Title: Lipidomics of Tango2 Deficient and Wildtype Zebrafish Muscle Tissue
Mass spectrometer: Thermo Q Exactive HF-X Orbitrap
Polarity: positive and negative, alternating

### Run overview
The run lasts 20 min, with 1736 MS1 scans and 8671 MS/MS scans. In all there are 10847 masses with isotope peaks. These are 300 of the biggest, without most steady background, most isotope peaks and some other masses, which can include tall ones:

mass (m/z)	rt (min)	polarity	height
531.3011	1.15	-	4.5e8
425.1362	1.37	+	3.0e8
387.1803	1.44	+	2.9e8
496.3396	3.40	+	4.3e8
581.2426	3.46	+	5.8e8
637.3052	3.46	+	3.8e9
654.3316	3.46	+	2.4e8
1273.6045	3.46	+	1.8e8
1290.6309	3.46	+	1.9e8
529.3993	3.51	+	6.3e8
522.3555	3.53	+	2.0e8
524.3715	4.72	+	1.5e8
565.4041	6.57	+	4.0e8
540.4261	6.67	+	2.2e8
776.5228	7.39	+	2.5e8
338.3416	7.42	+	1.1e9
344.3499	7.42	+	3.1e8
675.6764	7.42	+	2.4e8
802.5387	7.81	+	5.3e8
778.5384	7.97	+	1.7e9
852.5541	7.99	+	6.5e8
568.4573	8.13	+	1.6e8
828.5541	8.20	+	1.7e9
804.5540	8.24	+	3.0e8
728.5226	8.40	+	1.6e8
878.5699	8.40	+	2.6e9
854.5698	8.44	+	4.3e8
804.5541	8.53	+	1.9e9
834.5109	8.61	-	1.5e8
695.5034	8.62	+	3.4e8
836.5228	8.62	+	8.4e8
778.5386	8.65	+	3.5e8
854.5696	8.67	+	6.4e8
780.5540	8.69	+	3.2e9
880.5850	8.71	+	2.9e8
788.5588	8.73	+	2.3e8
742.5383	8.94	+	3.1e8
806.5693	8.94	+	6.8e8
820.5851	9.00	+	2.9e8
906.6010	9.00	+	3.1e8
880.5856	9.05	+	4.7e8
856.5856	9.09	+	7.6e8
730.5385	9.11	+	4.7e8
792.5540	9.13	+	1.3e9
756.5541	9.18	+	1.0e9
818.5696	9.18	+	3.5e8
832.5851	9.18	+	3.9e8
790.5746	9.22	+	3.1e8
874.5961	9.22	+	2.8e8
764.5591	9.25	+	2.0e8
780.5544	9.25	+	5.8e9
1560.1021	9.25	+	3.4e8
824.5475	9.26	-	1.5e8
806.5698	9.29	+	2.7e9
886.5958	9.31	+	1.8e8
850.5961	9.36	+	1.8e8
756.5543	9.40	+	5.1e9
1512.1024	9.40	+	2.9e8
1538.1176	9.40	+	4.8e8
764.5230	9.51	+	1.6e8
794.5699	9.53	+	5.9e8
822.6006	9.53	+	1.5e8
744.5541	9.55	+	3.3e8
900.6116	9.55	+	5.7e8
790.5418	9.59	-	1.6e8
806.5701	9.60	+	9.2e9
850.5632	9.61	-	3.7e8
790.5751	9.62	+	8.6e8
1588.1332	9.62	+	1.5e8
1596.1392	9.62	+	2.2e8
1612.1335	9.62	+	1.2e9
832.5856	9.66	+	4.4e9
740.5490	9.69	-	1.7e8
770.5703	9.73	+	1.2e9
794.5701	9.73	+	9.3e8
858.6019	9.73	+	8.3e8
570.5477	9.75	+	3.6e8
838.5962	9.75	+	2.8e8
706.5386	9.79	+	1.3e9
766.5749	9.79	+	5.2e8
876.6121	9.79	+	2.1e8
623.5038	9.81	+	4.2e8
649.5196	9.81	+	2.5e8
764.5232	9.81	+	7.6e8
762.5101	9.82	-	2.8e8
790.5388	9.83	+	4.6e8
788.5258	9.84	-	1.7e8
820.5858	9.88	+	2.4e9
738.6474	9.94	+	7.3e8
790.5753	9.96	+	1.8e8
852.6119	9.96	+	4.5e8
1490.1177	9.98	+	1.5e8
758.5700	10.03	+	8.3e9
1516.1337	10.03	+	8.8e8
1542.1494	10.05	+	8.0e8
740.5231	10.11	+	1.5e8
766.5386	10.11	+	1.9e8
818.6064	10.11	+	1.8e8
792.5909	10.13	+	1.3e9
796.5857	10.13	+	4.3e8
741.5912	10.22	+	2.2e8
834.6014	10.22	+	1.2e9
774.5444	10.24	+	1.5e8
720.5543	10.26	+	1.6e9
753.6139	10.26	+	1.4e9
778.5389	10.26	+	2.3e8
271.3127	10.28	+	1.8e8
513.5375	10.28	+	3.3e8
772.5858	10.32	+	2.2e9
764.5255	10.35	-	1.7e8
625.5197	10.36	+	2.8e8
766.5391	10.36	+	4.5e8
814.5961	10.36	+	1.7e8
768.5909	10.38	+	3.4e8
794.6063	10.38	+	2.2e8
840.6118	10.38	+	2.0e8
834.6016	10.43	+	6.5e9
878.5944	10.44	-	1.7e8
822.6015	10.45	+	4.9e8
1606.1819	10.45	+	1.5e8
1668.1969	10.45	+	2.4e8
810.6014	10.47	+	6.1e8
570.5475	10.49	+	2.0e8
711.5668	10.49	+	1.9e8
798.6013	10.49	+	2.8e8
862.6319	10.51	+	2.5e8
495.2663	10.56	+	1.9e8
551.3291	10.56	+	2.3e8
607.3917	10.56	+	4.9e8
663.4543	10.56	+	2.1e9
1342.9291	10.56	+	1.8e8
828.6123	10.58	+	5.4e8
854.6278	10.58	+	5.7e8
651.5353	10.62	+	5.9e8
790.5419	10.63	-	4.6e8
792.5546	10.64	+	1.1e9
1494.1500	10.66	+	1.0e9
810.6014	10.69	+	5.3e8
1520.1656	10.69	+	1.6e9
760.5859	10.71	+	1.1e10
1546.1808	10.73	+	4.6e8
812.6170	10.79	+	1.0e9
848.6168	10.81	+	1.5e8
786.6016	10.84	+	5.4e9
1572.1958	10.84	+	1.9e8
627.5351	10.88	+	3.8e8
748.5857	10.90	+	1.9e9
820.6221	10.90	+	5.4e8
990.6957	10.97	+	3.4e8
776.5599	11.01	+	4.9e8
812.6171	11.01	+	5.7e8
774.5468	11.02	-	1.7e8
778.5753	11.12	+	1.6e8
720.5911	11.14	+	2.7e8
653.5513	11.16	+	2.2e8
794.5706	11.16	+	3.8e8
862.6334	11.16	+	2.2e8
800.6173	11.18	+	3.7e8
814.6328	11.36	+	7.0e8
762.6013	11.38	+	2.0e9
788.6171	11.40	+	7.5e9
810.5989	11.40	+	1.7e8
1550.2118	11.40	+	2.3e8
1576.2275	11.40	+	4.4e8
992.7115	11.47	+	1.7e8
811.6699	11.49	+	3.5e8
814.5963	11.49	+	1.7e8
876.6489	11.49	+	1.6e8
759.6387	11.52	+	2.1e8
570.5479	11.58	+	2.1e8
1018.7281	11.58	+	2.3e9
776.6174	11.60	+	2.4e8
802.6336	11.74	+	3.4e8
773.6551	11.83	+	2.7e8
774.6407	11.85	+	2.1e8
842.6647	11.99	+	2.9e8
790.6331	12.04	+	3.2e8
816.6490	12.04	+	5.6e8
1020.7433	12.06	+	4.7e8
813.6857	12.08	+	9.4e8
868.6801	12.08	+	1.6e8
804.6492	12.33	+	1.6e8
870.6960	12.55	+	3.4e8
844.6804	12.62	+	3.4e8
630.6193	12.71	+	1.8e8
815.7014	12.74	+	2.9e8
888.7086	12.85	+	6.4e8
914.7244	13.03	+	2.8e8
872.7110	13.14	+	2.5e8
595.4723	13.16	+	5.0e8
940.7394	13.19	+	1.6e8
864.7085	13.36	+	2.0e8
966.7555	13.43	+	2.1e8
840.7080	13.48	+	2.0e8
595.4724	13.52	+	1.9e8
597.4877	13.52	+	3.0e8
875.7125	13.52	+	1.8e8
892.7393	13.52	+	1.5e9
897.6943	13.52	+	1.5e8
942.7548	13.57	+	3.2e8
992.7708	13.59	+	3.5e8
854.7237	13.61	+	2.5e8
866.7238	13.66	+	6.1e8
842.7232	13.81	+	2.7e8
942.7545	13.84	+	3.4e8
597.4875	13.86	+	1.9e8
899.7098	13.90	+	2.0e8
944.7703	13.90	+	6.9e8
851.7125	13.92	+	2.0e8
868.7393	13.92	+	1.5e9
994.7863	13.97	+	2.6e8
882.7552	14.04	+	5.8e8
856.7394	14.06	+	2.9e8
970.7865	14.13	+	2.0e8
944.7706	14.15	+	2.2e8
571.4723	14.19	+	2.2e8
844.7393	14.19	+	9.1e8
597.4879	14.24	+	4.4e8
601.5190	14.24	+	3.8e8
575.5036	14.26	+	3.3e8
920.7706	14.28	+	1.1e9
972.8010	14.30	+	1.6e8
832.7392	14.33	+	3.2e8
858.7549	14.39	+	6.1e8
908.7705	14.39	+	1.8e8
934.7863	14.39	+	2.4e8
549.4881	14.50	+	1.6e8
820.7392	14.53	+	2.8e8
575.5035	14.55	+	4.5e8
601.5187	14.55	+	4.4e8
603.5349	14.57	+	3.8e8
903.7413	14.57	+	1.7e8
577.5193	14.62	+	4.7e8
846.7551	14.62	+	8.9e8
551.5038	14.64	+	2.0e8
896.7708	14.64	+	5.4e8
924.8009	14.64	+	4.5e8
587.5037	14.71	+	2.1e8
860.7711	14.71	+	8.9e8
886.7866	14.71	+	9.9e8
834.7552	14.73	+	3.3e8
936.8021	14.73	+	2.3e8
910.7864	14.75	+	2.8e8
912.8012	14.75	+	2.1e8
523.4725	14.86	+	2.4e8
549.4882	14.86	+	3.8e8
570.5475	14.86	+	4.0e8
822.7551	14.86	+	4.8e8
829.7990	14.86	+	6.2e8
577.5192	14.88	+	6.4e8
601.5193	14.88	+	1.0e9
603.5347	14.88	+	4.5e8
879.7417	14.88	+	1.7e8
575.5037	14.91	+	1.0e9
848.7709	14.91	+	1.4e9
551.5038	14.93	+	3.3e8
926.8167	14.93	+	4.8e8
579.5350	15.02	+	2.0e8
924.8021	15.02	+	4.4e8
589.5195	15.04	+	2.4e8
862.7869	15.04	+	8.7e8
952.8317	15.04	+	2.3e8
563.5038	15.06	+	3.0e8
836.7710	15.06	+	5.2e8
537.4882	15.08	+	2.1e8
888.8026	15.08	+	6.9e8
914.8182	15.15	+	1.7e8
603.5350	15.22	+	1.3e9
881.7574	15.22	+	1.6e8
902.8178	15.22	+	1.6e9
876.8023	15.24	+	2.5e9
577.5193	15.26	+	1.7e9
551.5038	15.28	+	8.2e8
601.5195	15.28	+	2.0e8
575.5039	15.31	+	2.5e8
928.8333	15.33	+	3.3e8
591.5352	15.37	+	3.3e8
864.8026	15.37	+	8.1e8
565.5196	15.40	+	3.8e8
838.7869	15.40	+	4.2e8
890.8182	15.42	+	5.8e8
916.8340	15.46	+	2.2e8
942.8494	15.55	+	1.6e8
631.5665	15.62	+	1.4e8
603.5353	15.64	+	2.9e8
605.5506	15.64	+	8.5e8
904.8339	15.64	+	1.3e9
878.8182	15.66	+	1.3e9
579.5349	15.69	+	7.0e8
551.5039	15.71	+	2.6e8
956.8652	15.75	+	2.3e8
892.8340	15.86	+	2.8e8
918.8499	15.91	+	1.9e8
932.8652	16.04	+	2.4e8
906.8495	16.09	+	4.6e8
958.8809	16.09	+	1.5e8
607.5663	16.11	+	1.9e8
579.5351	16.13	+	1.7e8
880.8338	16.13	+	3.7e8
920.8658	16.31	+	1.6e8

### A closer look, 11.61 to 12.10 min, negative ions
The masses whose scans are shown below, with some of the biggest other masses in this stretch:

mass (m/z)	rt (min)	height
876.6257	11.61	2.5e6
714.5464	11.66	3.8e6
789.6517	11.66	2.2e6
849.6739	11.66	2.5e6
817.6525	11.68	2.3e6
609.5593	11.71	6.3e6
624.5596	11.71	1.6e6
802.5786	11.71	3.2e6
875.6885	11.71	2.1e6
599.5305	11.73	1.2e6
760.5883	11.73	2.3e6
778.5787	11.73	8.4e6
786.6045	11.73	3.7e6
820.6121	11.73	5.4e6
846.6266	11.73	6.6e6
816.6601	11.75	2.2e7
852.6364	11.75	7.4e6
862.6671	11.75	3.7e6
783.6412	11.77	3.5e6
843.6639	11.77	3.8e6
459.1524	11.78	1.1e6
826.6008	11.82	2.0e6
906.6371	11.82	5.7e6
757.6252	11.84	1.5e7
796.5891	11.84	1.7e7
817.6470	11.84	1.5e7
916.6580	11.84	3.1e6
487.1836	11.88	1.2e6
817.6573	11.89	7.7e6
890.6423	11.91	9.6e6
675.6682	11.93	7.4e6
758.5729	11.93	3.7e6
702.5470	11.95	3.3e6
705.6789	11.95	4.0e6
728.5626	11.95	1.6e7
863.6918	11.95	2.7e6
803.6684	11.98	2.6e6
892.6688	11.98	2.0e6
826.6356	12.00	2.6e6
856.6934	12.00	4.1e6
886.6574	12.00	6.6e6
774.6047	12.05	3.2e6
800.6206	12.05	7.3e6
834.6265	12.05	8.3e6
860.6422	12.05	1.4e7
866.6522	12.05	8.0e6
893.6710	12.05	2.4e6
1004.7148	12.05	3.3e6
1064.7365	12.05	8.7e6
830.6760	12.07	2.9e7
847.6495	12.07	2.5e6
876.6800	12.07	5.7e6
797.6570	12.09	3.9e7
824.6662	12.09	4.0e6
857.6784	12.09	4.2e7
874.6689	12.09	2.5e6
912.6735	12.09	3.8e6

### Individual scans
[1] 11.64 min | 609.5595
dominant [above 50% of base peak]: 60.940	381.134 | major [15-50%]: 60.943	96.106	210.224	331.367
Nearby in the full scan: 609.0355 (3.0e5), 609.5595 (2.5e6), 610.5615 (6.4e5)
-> Tentative composition C37H73N2O4-. This ion alone may not settle the call.

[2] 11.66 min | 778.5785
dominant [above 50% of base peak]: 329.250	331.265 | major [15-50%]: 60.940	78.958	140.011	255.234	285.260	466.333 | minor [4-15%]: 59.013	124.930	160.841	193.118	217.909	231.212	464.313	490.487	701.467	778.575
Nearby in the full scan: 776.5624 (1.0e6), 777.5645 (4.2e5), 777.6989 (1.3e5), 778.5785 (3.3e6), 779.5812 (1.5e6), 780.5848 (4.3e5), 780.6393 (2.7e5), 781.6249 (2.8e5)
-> Probably PE O-40:5, C45H82NO7P, as [M-H]-. A better scan would help confirm this.

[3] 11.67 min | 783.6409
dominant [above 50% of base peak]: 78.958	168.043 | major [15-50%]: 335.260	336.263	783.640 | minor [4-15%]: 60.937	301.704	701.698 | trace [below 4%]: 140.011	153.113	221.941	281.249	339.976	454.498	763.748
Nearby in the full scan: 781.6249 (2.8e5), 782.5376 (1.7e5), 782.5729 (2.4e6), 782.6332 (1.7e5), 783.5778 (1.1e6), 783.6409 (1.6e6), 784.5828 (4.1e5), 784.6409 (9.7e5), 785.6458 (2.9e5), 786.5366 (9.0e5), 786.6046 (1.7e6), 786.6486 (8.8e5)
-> Tentative composition C45H88N2O6P-. This ion alone may not settle the call.

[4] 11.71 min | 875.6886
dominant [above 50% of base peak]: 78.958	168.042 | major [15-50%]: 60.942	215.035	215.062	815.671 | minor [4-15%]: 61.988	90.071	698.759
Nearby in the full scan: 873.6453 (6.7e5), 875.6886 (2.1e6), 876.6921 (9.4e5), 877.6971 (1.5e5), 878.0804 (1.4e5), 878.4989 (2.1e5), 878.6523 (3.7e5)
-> Losses from the precursor: C2H4O2 to 815.671. Tentative composition C48H96N2O9P-.

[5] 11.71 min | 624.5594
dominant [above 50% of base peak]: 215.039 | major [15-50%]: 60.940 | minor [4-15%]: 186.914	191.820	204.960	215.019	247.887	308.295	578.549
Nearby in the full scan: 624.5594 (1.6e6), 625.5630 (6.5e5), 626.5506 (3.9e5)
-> Tentative composition C38H74NO5-.

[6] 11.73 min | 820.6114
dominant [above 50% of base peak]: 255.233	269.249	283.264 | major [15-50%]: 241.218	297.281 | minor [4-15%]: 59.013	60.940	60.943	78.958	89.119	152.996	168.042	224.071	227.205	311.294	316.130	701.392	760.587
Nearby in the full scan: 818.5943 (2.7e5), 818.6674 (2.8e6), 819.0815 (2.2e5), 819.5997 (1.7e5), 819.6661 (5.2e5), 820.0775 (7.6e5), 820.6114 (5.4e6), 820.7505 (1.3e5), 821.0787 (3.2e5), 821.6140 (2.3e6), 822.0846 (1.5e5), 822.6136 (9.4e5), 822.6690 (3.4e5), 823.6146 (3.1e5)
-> Lipid: PC 35:0 (C43H86NO8P, [M+HCOO]-). Only the total of carbons and double bonds is known.

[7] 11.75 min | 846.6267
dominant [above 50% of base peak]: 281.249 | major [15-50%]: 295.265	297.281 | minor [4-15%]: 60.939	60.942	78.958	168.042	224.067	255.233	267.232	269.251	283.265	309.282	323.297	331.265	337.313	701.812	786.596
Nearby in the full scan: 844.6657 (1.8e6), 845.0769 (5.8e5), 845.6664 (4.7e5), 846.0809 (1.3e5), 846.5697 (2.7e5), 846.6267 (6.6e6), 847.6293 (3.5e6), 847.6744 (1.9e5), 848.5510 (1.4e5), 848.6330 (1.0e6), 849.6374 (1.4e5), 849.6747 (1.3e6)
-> Ion C46H89NO10P-, likely [M+HCOO]- of C45H88NO8P; structure open. Likely class: Glycerophospholipids.

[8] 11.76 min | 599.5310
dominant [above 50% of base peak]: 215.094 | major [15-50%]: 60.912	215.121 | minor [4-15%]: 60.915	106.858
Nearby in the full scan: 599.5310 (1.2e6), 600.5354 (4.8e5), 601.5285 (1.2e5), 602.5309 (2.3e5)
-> Tentative composition C36H72ClN2O2-. This ion alone may not settle the call.

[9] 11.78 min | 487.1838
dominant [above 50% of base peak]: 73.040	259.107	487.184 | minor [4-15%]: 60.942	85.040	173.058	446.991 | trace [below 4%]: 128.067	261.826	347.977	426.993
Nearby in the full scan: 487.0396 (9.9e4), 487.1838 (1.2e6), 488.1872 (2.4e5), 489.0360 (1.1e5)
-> By mass alone: 173.058 C6H9N2O4-. Formula candidates: C22H25F2N8OS- 0.11. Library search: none.

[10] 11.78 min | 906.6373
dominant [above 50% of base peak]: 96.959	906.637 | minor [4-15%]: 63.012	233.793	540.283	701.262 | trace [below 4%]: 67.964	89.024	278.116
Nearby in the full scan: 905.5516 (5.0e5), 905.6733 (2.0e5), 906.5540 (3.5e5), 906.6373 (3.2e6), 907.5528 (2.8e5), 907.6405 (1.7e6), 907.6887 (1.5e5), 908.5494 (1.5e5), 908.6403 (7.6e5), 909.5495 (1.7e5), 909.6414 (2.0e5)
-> Tentative composition C48H92NO12S-.

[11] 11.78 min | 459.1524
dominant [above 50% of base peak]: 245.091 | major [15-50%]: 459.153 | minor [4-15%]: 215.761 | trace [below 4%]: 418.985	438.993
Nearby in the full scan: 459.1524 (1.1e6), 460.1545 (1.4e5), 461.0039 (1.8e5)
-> Formula candidates: C21H23N4O8- 0.33. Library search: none.

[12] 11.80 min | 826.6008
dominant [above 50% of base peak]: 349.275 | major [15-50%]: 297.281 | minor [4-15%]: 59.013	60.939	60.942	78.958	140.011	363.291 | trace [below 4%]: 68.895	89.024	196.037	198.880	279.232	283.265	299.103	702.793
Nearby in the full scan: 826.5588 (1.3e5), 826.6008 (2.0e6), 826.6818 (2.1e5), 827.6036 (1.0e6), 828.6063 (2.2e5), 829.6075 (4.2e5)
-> Tentative composition C46H85NO9P-. This ion alone may not settle the call.

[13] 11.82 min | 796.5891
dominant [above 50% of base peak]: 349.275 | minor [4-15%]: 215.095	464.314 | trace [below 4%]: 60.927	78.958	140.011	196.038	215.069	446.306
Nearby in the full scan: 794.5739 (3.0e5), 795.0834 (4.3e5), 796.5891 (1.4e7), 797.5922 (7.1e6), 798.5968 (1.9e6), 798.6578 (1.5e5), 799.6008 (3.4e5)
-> Ion C45H83NO8P-, likely [M-H]- of C45H84NO8P; structure open. Likely class: Glycerophospholipids.
Structure candidates for C45H84NO8P [M-H]-, most likely first: CCCCCCCCCCCCCCCCC=COC(COC(=O)CCCCCCCCCCc1oc(CCCCC)c(C)c1C)COP(=O)(O)OCCN (in silico): 0.09; CCCCCCCCCCCCCCCCC=COCC(COP(=O)(O)OCCN)OC(=O)CCCCCCCCCCc1oc(CCCCC)c(C)c1C (in silico): 0.04; not listed: 0.87

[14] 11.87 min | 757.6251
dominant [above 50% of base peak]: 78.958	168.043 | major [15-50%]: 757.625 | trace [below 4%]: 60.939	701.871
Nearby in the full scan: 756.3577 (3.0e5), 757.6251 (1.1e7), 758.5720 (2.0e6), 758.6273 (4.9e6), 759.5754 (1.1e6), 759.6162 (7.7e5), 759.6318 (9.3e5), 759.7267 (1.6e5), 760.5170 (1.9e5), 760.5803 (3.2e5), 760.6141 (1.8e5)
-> Tentative composition C43H86N2O6P-. This ion alone may not settle the call.

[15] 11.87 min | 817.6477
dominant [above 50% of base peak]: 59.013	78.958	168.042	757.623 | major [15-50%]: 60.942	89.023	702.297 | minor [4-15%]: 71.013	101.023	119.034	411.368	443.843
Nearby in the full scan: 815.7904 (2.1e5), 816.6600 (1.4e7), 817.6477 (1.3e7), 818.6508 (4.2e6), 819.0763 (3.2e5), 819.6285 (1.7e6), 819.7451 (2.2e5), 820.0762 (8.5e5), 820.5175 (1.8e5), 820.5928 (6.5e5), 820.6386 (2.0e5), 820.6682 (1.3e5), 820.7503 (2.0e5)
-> sphingomyelin; SM 39:1;O2; C44H89N2O6P; [M+HCOO]-. Only the total of carbons and double bonds is known.

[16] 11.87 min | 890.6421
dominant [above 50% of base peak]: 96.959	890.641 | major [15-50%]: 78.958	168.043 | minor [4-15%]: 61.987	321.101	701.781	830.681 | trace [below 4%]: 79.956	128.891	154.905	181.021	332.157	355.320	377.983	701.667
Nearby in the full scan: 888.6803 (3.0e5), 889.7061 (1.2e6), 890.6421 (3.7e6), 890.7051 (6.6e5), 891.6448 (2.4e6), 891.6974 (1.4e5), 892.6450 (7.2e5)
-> Tentative composition C48H92NO11S-. A better scan would help confirm this.

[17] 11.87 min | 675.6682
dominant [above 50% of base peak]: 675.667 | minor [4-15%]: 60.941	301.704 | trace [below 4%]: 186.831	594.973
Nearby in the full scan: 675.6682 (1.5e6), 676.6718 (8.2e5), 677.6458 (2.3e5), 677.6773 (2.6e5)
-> Likely inorganic or metal-containing ion.

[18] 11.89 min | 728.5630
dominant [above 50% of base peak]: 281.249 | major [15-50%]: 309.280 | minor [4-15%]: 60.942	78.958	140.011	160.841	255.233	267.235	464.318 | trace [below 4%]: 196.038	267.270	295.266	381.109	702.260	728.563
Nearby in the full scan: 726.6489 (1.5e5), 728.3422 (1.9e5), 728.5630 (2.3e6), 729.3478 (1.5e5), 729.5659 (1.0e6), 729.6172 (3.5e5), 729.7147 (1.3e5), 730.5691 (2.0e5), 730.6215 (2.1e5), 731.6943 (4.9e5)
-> Ion C41H79NO7P-, likely [M-H]- of C41H80NO7P; structure open. Likely class: Glycerophospholipids.

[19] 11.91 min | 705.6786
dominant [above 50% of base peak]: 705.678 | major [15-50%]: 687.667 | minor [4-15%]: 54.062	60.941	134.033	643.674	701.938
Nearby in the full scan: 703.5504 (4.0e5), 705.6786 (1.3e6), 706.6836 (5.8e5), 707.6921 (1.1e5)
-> Tentative composition C46H89O4-.

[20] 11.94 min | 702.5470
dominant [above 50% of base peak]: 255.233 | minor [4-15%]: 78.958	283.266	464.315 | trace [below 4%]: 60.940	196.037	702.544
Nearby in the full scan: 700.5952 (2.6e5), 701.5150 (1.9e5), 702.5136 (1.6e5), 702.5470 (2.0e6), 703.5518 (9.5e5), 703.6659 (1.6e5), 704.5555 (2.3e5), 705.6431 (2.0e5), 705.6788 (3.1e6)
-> Ion C39H77NO7P-, likely [M-H]- of C39H78NO7P; structure open. Likely class: Glycerophospholipids.

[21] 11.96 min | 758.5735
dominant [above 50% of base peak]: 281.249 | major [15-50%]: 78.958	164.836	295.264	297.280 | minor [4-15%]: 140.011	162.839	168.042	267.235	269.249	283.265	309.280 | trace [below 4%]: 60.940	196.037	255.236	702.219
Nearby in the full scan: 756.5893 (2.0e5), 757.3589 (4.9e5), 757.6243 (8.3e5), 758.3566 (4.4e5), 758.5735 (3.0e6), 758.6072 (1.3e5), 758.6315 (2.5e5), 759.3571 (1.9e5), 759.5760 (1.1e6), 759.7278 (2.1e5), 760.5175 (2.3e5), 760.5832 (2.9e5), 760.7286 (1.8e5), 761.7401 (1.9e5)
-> Fragments are those of a phosphatidylethanolamine. Mass fits PE 18:1_19:0, C42H82NO8P, as [M-H]-.

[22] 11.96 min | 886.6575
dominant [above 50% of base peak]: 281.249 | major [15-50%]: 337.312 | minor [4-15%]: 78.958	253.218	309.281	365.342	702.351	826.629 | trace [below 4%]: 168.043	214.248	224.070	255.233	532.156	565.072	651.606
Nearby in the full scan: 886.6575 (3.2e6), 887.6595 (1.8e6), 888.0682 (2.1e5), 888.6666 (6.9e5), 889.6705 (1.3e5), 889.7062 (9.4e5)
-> Tentatively the lipid PC 40:2 (C48H92NO8P, [M+HCOO]-).

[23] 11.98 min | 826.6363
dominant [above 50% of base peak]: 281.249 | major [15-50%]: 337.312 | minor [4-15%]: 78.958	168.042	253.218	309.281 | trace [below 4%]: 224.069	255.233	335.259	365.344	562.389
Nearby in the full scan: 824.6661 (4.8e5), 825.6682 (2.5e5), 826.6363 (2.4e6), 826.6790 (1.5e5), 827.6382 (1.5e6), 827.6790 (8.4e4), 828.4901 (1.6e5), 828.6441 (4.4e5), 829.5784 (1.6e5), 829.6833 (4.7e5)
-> Ion C47H89NO8P-, likely [M-H]- of C47H90NO8P; structure open. Likely class: Glycerophospholipids.
Structure candidates for C47H90NO8P [M-H]-, most likely first: CCCCCCC=CCCCCCCCCCC(=O)OC(COC(=O)CCCCCCCCCCCC=CCCCCCCCC)COP(=O)(O)OCCN(C)C: 0.06; CCCCCCCCC=CCCCCCCCCCCCC(=O)OC(COC(=O)CCCCCCCC=CCCCCCCCC)COP(=O)(O)OCCN(C)C: 0.05; not listed: 0.89

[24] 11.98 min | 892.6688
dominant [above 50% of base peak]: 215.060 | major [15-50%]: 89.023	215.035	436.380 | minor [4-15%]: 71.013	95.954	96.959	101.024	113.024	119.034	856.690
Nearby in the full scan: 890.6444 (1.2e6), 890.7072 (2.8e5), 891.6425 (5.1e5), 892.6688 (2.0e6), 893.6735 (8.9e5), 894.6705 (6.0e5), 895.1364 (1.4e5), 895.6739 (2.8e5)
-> Tentative composition C49H95ClNO10-. This ion alone may not settle the call.

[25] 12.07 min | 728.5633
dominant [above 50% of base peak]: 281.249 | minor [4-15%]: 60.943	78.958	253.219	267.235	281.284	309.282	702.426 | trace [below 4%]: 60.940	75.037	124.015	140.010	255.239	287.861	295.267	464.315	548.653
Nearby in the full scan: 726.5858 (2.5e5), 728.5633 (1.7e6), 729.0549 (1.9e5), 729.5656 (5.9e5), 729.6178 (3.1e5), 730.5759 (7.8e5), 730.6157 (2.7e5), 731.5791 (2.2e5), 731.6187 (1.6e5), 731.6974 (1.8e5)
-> Tentative composition C41H79NO7P-. Likely class: Glycerophospholipids.

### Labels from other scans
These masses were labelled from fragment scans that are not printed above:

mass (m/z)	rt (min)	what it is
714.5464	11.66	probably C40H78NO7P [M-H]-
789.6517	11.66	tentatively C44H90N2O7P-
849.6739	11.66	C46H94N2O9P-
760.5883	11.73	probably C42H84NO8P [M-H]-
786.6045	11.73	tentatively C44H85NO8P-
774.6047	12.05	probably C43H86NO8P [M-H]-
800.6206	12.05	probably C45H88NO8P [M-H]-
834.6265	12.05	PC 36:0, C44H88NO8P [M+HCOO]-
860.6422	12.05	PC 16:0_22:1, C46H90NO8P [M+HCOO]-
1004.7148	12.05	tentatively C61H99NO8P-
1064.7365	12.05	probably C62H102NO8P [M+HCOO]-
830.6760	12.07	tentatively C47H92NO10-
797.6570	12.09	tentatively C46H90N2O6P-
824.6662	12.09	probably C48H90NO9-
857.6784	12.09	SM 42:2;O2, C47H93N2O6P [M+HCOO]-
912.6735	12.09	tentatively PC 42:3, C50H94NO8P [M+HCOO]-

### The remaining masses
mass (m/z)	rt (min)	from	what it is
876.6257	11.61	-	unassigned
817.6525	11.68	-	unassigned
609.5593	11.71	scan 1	tentatively C37H73N2O4-
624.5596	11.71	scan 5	tentatively C38H74NO5-
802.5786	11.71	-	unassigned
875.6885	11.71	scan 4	tentatively C48H96N2O9P-
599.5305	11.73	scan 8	tentatively C36H72ClN2O2-
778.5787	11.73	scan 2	likely PE O-40:5, C45H82NO7P [M-H]-
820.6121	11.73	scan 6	PC 35:0, C43H86NO8P [M+HCOO]-
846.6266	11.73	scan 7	probably C45H88NO8P [M+HCOO]-
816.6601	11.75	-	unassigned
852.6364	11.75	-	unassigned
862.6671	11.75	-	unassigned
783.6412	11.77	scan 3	tentatively C45H88N2O6P-
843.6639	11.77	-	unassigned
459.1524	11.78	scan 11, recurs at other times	unassigned (perhaps background, or a peak's tail)
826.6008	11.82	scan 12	tentatively C46H85NO9P-
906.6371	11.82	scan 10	tentatively C48H92NO12S-
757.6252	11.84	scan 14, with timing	C43H86N2O6P-, probably an in-source fragment of the molecule that gives 817.6470 (SM 39:1;O2)
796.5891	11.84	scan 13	probably C45H84NO8P [M-H]-
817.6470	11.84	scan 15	SM 39:1;O2, C44H89N2O6P [M+HCOO]-
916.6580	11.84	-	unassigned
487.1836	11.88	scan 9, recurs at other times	unassigned (perhaps background, or a peak's tail)
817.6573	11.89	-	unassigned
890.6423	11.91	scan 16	tentatively C48H92NO11S-
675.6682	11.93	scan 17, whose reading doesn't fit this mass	unassigned
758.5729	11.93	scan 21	PE 18:1_19:0, C42H82NO8P [M-H]-
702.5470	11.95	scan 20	probably C39H78NO7P [M-H]-
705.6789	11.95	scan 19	tentatively C46H89O4-
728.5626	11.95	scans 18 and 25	probably C41H80NO7P [M-H]-
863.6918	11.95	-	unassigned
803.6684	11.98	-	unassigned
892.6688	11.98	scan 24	tentatively C49H95ClNO10-
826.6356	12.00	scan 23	probably C47H90NO8P [M-H]-
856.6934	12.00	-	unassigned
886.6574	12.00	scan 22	tentatively PC 40:2, C48H92NO8P [M+HCOO]-
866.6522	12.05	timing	probably [M+Cl]- of the molecule that gives 830.6760 (tentatively C47H93NO10)
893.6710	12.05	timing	probably [M+NO3]- of the molecule that gives 830.6760 (tentatively C47H93NO10)
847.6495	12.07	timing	probably [M+Cl]- of the molecule that gives 857.6784 (SM 42:2;O2)
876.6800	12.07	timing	probably [M+HCOO]- of the molecule that gives 830.6760 (tentatively C47H93NO10)
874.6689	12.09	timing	probably [M+NO3]- of the molecule that gives 857.6784 (SM 42:2;O2)

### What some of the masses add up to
- At 11.84 min, 2 masses probably come from one molecule, SM 39:1;O2 (C44H89N2O6P): 817.6470 [M+HCOO]- and 757.6252 fragment.
- At 12.07 min, 4 masses probably come from one molecule, C47H93NO10: 830.6760 [M-H]-, 876.6800 [M+HCOO]-, 866.6522 [M+Cl]- and 893.6710 [M+NO3]-.
- At 12.09 min, 3 masses probably come from one molecule, SM 42:2;O2 (C47H93N2O6P): 857.6784 [M+HCOO]-, 847.6495 [M+Cl]- and 874.6689 [M+NO3]-.